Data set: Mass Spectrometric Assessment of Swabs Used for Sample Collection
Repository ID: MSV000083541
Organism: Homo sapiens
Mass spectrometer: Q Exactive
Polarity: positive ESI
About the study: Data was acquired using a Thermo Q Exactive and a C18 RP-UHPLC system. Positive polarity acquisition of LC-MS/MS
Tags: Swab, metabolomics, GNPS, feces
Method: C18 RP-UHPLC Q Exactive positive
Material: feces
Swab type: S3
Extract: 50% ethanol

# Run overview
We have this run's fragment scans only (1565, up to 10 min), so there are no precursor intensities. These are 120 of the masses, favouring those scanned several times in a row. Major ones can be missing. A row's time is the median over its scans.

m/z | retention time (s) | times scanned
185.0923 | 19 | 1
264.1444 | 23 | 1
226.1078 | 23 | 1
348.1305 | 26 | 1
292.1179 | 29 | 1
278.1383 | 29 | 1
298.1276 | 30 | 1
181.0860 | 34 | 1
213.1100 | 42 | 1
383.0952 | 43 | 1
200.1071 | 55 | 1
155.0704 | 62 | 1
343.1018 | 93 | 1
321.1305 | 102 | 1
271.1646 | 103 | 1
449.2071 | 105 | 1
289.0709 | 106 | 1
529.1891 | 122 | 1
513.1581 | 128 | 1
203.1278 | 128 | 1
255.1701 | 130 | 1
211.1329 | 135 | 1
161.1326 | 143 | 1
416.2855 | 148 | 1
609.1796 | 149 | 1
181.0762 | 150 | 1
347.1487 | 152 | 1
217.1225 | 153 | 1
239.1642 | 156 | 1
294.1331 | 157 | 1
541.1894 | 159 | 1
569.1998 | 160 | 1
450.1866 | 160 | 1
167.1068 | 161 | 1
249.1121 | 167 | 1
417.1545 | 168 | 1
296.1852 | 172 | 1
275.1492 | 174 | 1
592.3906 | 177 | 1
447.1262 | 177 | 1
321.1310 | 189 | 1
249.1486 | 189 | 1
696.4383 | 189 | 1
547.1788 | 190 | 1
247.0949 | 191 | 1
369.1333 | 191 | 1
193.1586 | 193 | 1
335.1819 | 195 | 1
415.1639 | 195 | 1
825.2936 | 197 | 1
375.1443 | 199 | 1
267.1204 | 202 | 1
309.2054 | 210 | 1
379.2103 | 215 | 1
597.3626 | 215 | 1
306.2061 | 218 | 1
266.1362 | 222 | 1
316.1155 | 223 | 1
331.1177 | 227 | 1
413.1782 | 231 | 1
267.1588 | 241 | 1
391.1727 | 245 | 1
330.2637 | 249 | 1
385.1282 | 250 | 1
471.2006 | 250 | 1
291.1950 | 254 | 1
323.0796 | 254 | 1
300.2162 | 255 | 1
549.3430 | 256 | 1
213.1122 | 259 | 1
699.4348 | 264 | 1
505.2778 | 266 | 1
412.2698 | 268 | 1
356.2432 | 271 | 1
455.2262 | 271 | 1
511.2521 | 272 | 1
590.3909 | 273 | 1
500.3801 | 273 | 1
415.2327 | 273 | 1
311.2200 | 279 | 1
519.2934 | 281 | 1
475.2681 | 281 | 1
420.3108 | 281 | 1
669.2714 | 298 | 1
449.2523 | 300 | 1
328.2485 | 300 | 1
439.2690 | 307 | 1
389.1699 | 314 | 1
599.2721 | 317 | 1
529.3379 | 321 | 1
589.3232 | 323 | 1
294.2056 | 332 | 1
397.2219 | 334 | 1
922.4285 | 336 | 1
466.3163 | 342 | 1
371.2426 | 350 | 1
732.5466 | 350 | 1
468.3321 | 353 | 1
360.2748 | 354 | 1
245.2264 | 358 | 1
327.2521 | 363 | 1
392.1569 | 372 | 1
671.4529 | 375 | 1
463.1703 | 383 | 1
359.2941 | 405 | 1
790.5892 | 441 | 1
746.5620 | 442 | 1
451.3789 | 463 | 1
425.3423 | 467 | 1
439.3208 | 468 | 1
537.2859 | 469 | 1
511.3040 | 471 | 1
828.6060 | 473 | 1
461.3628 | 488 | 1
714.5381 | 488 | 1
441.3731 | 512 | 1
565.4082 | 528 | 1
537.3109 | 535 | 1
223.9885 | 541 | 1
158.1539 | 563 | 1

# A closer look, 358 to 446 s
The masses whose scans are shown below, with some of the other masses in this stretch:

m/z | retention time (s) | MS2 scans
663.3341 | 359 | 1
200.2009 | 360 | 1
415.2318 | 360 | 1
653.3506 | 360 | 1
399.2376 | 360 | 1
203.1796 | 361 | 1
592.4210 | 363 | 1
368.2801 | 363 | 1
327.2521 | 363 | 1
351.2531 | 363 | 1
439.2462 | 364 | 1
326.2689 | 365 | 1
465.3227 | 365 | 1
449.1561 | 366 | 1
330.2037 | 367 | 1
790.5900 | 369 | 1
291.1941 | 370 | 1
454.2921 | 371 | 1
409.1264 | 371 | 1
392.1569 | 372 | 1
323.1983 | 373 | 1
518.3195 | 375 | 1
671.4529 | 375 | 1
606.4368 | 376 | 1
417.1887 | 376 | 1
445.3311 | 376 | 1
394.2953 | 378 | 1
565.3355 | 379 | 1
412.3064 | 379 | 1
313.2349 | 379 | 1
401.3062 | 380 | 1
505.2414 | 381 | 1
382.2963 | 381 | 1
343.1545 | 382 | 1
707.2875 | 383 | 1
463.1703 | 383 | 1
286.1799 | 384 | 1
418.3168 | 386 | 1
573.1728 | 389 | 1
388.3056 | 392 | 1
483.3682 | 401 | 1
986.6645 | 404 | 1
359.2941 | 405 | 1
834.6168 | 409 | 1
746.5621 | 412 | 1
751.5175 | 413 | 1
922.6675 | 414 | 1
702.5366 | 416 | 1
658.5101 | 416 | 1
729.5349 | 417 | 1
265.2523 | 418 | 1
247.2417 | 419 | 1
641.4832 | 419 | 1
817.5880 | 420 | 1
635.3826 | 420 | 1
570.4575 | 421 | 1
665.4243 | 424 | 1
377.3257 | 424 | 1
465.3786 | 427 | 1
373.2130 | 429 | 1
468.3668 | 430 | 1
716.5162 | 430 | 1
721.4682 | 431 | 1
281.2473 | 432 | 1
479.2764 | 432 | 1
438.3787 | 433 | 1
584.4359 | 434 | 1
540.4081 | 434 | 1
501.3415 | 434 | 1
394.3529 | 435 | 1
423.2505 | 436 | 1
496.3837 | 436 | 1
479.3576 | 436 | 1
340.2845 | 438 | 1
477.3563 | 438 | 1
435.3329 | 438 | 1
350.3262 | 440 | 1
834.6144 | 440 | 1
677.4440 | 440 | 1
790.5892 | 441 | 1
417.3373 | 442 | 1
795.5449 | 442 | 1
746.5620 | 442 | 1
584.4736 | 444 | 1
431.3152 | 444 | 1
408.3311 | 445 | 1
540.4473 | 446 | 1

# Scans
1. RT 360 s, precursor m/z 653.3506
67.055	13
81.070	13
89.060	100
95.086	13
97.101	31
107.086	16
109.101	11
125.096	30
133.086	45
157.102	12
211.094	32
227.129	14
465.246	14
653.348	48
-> Fragments with one fitting formula: 133.086 C6H13O3+, 125.096 C8H13O+, 107.086 C8H11+, 97.101 C7H13+, 89.060 C4H9O2+. Ranked ion formulas (unconfirmed): C32H54NaO12+, score 0.22.

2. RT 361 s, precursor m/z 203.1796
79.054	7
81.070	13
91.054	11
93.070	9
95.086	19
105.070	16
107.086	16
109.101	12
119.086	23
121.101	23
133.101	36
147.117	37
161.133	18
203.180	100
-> Assigned product ions: 147.117 C11H15+, 133.101 C10H13+, 121.101 C9H13+, 119.086 C9H11+. The ion is C15H23+.

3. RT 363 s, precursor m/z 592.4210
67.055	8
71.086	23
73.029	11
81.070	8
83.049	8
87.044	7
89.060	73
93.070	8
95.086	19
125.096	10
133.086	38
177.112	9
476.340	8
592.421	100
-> Ranked ion formulas (unconfirmed): C34H58NO7+, score 0.87. Under C34H58NO7+: peaks explained: 125.096 C8H13O+, 95.086 C7H11+, 73.029 C3H5O2+, 71.086 C5H11+.

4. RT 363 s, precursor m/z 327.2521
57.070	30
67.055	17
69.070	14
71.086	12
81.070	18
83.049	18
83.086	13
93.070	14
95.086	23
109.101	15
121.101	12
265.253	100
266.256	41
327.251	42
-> Assigned product ions: 265.253 C18H33O+, 57.070 C4H9+. Tentative composition C19H35O4+.

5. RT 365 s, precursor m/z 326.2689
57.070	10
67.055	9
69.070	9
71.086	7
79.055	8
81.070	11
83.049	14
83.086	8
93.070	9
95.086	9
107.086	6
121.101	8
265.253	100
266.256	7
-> Assigned ions: 265.253 C18H33O+, 95.086 C7H11+, 93.070 C7H9+, 83.049 C5H7O+, 81.070 C6H9+, 57.070 C4H9+. The ion is C19H36NO3+.

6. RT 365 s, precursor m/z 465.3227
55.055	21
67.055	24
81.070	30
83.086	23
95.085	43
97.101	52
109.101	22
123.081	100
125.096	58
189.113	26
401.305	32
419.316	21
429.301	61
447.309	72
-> Fragment formulas: 447.309 C27H43O5+, 123.081 C8H11O+. The ion is C27H45O6+.

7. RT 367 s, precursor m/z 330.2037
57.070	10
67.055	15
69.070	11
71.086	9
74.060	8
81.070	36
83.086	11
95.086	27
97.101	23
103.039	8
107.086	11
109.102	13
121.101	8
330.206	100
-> C18H29NNaO3+; most likely C18H29NO3 as [M+Na]+. No structure assigned. This ion alone may not settle the call.

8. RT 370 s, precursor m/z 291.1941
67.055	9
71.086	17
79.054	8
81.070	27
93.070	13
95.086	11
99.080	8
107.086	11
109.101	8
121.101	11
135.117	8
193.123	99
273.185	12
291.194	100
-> Assigned product ions: 193.123 C12H17O2+, 81.070 C6H9+, 71.086 C5H11+. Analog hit: FA 18:3;O | [M+H-H2O]+ | delta +13.9793 | +O -H2. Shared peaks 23, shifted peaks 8. Ion formula C18H27O3+. The formula is firmer than the structure.

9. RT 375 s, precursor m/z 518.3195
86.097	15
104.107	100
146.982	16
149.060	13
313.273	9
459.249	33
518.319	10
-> Peaks explained: 459.249 C21H41NaO7P+, 313.273 C19H37O3+, 146.982 C2H5NaO4P+, 104.107 C5H14NO+, 86.097 C5H12N+. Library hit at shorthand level: LPC 16:0 | C24H50NO7P | [M+Na]+. Branching and the place of the chain on the backbone are not determined.

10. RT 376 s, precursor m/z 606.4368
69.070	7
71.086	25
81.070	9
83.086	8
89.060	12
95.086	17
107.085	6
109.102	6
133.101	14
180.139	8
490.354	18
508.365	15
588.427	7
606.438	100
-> Tentative composition C35H60NO7+.

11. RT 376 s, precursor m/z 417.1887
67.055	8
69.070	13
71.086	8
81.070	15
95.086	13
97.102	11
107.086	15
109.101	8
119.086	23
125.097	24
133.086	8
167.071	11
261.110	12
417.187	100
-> Fragments: 125.097 C8H13O+, 119.086 C9H11+, 107.086 C8H11+, 95.086 C7H11+, 81.070 C6H9+, 69.070 C5H9+. Tentative composition C21H30NaO7+.

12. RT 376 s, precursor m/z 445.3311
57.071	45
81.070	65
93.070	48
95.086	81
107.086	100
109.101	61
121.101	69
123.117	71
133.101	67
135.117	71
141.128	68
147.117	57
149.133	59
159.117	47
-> Peaks explained: 135.117 C10H15+, 133.101 C10H13+, 123.117 C9H15+, 121.101 C9H13+, 107.086 C8H11+, 95.086 C7H11+. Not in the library, but it fragments like Ergosterol peroxide (CC(C)C(C)C=CC(C)C1CCC2C1(C)CCC1C23C=CC2(CC(O)CCC12C)OO3) offset by +15.9949 = +O. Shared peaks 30, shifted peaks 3. Formula C28H44O4, [M+H]+. The formula is firmer than the structure.

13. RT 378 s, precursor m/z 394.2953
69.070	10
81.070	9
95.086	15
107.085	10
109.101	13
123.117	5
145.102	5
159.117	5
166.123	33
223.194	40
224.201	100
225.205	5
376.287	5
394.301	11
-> Assigned product ions: 224.201 C14H26NO+, 166.123 C10H16NO+. Tentative composition C23H40NO4+.

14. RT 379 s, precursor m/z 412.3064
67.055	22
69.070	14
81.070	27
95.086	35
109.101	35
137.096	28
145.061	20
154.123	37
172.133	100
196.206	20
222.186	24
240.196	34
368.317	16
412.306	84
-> Fragment formulas: 172.133 C9H18NO2+, 154.123 C9H16NO+, 109.101 C8H13+, 95.086 C7H11+. Formula C23H41NO5 ([M+H]+), rings plus double bonds: 4. No structure assigned.

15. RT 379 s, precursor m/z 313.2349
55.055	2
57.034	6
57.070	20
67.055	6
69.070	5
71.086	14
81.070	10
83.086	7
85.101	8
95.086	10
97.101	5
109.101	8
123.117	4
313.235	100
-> C16H34NaO4+; most likely C16H34O4 as [M+Na]+. No structure assigned. Likely class: Organooxygen compounds. This ion alone may not settle the call.

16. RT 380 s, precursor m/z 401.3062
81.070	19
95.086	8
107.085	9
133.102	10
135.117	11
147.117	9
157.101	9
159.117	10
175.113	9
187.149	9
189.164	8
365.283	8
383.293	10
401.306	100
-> Peaks explained: 159.117 C12H15+, 135.117 C10H15+, 133.102 C10H13+, 81.070 C6H9+. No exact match. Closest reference: Obeticholic acid, CCC1C(O)C2C3CCC(C(C)CCC(=O)O)C3(C)CCC2C2(C)CCC(O)CC12 ([M+H-H2O]+ 403.3207), shifted by -2.0157 (-H2). (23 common, 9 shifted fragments) Ion formula C26H41O3+. The formula is firmer than the structure.

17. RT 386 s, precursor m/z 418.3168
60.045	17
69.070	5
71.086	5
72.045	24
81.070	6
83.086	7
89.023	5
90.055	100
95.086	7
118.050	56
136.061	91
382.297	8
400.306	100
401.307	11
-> Fragments: 400.306 C22H42NO5+, 136.061 C4H10NO4+, 90.055 C3H8NO2+. C22H44NO6+; most likely C22H43NO6 as [M+H]+. No structure assigned.

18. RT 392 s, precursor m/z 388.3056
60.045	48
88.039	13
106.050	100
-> Fragments: 106.050 C3H8NO3+, 88.039 C3H6NO2+, 60.045 C2H6NO+. C21H42NO5+; most likely C21H41NO5 as [M+H]+. No structure assigned.
Candidates for C21H41NO5 [M+H]+, with the chance of each:
CCCCCCC(O)CCCCCCCCCCC(=O)NC(CO)C(=O)O (in silico): 15%
CCCCCCCCCCCCCCCC(O)CC(=O)NC(CO)C(=O)O (in silico): 5%
Mycestericin F, CCCCCCC(=O)CCCCCCCCCCC(O)C(N)(CO)C(=O)O: 3%
other: 77%

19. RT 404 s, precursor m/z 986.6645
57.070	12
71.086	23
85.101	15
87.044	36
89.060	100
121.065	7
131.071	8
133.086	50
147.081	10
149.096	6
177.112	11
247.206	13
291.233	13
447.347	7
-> Fragments: 133.086 C6H13O3+, 89.060 C4H9O2+. Tentatively CCCCCCCCCc1ccc(OCCOCCOCCOCCOCCOCCOCCOCCOCCOCCOCCOCCOCCOCCOCCOCCOCCO)cc1 or a related isomer (C49H92O18, [M+NH4]+).
Candidates for C49H92O18 [M+NH4]+, with the chance of each:
CCCCCCCCCc1ccc(OCCOCCOCCOCCOCCOCCOCCOCCOCCOCCOCCOCCOCCOCCOCCOCCOCCO)cc1: 37%
CCCCCCC(C)(C)c1ccc(OCCOCCOCCOCCOCCOCCOCCOCCOCCOCCOCCOCCOCCOCCOCCOCCOCCO)cc1: 8%
CCCCCC(C)(CC)c1ccc(OCCOCCOCCOCCOCCOCCOCCOCCOCCOCCOCCOCCOCCOCCOCCOCCOCCO)cc1: 7%
other: 48%

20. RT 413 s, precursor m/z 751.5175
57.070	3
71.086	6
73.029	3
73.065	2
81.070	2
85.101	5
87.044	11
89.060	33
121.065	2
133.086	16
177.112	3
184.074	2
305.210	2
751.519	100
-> C37H76NaO13+; most likely C37H76O13 as [M+Na]+. No structure assigned. This ion alone may not settle the call.

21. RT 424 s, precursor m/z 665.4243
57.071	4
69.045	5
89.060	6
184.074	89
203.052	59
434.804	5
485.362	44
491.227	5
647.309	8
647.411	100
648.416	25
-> Precursor loses C6H12O6 to 485.362. Ranked ion formulas (unconfirmed): C35H62NaO10+, score 0.73. If right, neutral C35H62O10, [M+Na]+. Under C35H62NaO10+: assigned product ions: 647.411 C35H60NaO9+, 485.362 C29H50NaO4+, 203.052 C6H12NaO6+, 57.071 C4H9+.

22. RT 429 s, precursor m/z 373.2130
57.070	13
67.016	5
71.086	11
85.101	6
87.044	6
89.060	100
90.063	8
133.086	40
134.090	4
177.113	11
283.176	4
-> Likely magnesium adduct ion: MgC17H35NO4S+.

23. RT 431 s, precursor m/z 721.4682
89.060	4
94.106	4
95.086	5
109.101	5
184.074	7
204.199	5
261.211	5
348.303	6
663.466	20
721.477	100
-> Fragments with one fitting formula: 109.101 C8H13+, 95.086 C7H11+, 89.060 C4H9O2+.

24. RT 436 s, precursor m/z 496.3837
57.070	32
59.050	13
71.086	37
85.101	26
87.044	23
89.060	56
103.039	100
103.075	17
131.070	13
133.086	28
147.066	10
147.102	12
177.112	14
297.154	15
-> Fragments: 133.086 C6H13O3+, 103.039 C4H7O3+, 89.060 C4H9O2+, 85.101 C6H13+, 71.086 C5H11+, 57.070 C4H9+. Tentatively CCCCCCCCCCCCCOCCOCCOCCOCCOCCOCC(=O)O or a related isomer (C25H50O8, [M+NH4]+).

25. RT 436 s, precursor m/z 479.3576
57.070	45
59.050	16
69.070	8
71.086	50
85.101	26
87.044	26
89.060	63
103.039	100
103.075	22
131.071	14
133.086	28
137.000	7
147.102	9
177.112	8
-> Elutes with scan 24, and together they fit one molecule, C25H50O8, as [M+NH4]+ there and [M+H]+ here. That would make the ion C25H51O8+.
Candidates for C25H50O8 [M+H]+, with the chance of each:
CCCCCCCCCCCCCOCCOCCOCCOCCOCCOCC(=O)O: 10%
CCCCCCCCCCCCCOC(=O)COCCOCCOCCOCCOCCO (in silico): 4%
other: 86%

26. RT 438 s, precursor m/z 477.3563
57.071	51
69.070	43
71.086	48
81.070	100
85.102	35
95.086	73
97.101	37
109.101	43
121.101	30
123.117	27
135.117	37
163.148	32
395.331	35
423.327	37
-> Fragment formulas: 109.101 C8H13+, 95.086 C7H11+, 81.070 C6H9+, 71.086 C5H11+, 69.070 C5H9+, 57.071 C4H9+. C29H49O5+; most likely C29H48O5 as [M+H]+. No structure assigned.

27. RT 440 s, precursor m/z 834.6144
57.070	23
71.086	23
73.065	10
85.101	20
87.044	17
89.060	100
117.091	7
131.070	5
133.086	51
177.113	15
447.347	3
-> Assigned ions: 133.086 C6H13O3+, 89.060 C4H9O2+. C41H88NO15+; most likely C41H84O15 as [M+NH4]+. No structure assigned.
Candidates for C41H84O15 [M+NH4]+, with the chance of each:
CCCCCCCCCCCCCOCCOCCOCCOCCOCCOCCOCCOCCOCCOCCOCCOCCOCCOCCO: 28%
CC(C)CCCCCCCCCCOCCOCCOCCOCCOCCOCCOCCOCCOCCOCCOCCOCCOCCOCCO: 6%
other: 66%

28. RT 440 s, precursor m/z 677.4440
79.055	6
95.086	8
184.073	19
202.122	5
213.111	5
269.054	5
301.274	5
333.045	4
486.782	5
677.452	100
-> Fragments with one fitting formula: 95.086 C7H11+, 79.055 C6H7+.

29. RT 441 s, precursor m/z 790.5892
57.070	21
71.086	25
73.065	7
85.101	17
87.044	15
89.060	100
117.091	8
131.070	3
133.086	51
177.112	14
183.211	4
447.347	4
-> Fragment formulas: 133.086 C6H13O3+, 89.060 C4H9O2+. C39H84NO14+; most likely C39H80O14 as [M+NH4]+. No structure assigned.
Candidates for C39H80O14 [M+NH4]+, with the chance of each:
CCCCCCCCCCCCCOCCOCCOCCOCCOCCOCCOCCOCCOCCOCCOCCOCCOCCO: 26%
CC(C)CCCCCCCCCCOCCOCCOCCOCCOCCOCCOCCOCCOCCOCCOCCOCCOCCO: 5%
other: 69%

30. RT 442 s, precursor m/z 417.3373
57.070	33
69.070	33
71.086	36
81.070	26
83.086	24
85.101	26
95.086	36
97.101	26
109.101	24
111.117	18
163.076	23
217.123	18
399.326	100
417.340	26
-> Fragments: 399.326 C27H43O2+, 95.086 C7H11+, 81.070 C6H9+, 71.086 C5H11+, 69.070 C5H9+, 57.070 C4H9+. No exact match. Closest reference: 7alpha-Hydroxycholesterol, CC(C)CCCC(C)C1CCC2C3C(O)C=C4CC(O)CCC4(C)C3CCC12C ([M+H-H2O]+ 385.3465), shifted by +31.9898 (+O2). 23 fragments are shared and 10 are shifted. That gives C27H45O3+. The scaffold is a hypothesis.

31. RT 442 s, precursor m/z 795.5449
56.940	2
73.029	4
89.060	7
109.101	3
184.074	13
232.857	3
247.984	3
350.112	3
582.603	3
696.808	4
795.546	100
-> Comes out with scan 29, and the two masses fit one molecule, C39H80O14, as [M+NH4]+ there and [M+Na]+ here. Without that clue: Fragments with one fitting formula: 109.101 C8H13+, 89.060 C4H9O2+, 73.029 C3H5O2+.

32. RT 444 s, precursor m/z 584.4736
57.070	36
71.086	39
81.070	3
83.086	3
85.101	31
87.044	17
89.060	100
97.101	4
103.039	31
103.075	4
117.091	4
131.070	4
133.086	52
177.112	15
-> Fragments: 133.086 C6H13O3+, 89.060 C4H9O2+. Tentatively CCCCCCCCCCCCCCOCCOCCOCCOCCOCCOCCOCCOCCO or a related isomer (C30H62O9, [M+NH4]+). Likely class: Organooxygen compounds.

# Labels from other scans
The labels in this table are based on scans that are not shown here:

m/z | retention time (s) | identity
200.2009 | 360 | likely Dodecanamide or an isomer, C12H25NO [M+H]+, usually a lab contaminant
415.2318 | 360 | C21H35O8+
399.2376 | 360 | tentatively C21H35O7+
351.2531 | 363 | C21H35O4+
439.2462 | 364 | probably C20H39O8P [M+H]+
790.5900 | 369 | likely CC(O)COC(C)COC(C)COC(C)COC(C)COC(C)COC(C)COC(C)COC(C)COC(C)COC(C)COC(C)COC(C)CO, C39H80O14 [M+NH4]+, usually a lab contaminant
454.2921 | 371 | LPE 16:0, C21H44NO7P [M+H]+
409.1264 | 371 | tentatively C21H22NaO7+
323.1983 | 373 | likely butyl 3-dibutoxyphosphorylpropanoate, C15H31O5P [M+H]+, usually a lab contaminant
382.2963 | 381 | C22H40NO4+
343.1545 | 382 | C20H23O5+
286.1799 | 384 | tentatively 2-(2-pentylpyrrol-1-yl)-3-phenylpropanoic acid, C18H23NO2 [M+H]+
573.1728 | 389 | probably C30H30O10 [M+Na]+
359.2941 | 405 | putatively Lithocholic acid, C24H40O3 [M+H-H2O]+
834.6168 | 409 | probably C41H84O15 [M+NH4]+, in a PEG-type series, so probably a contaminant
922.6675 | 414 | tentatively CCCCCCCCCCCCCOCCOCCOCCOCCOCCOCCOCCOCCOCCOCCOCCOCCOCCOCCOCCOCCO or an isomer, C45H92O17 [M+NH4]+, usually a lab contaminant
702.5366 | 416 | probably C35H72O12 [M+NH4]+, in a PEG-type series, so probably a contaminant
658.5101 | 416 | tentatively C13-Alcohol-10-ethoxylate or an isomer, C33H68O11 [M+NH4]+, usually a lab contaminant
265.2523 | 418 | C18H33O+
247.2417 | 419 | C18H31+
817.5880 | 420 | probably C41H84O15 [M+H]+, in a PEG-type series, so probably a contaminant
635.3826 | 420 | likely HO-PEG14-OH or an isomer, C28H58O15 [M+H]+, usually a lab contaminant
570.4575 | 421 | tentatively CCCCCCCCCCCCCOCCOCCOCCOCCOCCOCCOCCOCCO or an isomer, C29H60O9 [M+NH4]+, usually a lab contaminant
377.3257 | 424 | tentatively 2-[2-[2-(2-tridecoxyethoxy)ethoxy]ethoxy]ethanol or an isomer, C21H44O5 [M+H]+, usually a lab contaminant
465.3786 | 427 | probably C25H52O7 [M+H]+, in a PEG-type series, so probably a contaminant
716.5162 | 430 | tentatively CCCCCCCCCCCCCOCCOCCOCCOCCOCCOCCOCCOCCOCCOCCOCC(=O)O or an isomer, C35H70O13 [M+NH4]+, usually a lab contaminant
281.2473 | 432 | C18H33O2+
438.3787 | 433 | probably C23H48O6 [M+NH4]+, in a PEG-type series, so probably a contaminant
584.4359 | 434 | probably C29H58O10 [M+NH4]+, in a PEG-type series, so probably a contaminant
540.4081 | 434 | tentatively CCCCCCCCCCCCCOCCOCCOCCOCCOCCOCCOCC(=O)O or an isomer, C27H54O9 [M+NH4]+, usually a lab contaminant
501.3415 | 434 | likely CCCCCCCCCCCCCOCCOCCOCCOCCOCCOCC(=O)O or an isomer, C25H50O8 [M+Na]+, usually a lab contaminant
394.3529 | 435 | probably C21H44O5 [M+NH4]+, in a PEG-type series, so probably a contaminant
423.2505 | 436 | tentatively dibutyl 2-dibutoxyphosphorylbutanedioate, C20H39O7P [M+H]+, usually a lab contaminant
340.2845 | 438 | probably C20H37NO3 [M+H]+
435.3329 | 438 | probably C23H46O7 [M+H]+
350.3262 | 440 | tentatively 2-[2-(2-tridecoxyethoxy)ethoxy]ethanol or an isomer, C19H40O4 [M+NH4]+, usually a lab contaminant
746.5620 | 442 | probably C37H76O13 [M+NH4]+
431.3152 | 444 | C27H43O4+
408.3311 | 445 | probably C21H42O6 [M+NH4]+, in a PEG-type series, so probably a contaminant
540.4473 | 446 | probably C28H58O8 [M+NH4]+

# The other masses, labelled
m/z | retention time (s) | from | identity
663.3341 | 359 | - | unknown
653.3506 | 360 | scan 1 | unknown
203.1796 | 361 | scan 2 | C15H23+
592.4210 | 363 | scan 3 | unknown
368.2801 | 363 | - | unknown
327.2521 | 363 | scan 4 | tentatively C19H35O4+
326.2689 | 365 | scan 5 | C19H36NO3+
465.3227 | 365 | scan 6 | C27H45O6+
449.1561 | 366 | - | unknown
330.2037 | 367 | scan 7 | probably C18H29NO3 [M+Na]+
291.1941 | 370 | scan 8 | C18H27O3+
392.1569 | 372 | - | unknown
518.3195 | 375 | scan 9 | putatively LPC 16:0, C24H50NO7P [M+Na]+
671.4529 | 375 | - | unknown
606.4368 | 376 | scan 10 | tentatively C35H60NO7+
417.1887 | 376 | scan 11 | tentatively C21H30NaO7+
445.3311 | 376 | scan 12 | probably C28H44O4 [M+H]+
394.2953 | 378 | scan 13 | tentatively C23H40NO4+
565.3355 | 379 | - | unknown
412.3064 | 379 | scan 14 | probably C23H41NO5 [M+H]+
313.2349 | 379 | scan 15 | probably C16H34O4 [M+Na]+
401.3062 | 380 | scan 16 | C26H41O3+
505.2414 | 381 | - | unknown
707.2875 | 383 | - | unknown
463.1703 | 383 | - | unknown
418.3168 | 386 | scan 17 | probably C22H43NO6 [M+H]+
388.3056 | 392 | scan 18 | probably C21H41NO5 [M+H]+
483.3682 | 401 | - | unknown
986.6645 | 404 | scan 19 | tentatively CCCCCCCCCc1ccc(OCCOCCOCCOCCOCCOCCOCCOCCOCCOCCOCCOCCOCCOCCOCCOCCOCCO)cc1 or an isomer, C49H92O18 [M+NH4]+, usually a lab contaminant
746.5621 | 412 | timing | probably [M+NH4]+ of the molecule that gives 751.5175 (C37H76O13)
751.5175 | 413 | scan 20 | probably C37H76O13 [M+Na]+
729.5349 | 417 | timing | probably [M+H]+ of the molecule that gives 751.5175 (C37H76O13)
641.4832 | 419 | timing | probably [M+H]+ of the molecule that gives 658.5101 (tentatively C13-Alcohol-10-ethoxylate or an isomer), usually a lab contaminant
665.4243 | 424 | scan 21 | unknown
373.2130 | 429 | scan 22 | probably a magnesium adduct ion
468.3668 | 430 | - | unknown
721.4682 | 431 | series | likely an ethoxylated polymer, one of a series 44.026 Da apart in neutral mass
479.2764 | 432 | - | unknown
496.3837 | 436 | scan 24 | tentatively CCCCCCCCCCCCCOCCOCCOCCOCCOCCOCC(=O)O or an isomer, C25H50O8 [M+NH4]+, usually a lab contaminant
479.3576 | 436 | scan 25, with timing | probably [M+H]+ of the molecule that gives 496.3837 (tentatively CCCCCCCCCCCCCOCCOCCOCCOCCOCCOCC(=O)O or an isomer), usually a lab contaminant
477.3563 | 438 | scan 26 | probably C29H48O5 [M+H]+
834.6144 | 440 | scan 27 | probably C41H84O15 [M+NH4]+
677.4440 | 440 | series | likely an ethoxylated polymer, one of a series 44.026 Da apart in neutral mass
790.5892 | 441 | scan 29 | probably C39H80O14 [M+NH4]+
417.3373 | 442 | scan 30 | C27H45O3+
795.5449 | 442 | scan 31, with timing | probably [M+Na]+ of the molecule that gives 790.5892 (C39H80O14)
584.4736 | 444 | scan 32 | tentatively CCCCCCCCCCCCCCOCCOCCOCCOCCOCCOCCOCCOCCO or an isomer, C30H62O9 [M+NH4]+, usually a lab contaminant

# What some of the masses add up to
- At 413 s, 3 masses probably come from one molecule, C37H76O13: 751.5175 [M+Na]+, 729.5349 [M+H]+ and 746.5621 [M+NH4]+.
- At 416 s, 2 masses probably come from one molecule, tentatively C13-Alcohol-10-ethoxylate or an isomer (C33H68O11), usually a lab contaminant: 658.5101 [M+NH4]+ and 641.4832 [M+H]+.
- At 436 s, 2 masses probably come from one molecule, tentatively CCCCCCCCCCCCCOCCOCCOCCOCCOCCOCC(=O)O or an isomer (C25H50O8), usually a lab contaminant: 496.3837 [M+NH4]+ and 479.3576 [M+H]+.
- At 441 s, 2 masses probably come from one molecule, C39H80O14: 790.5892 [M+NH4]+ and 795.5449 [M+Na]+.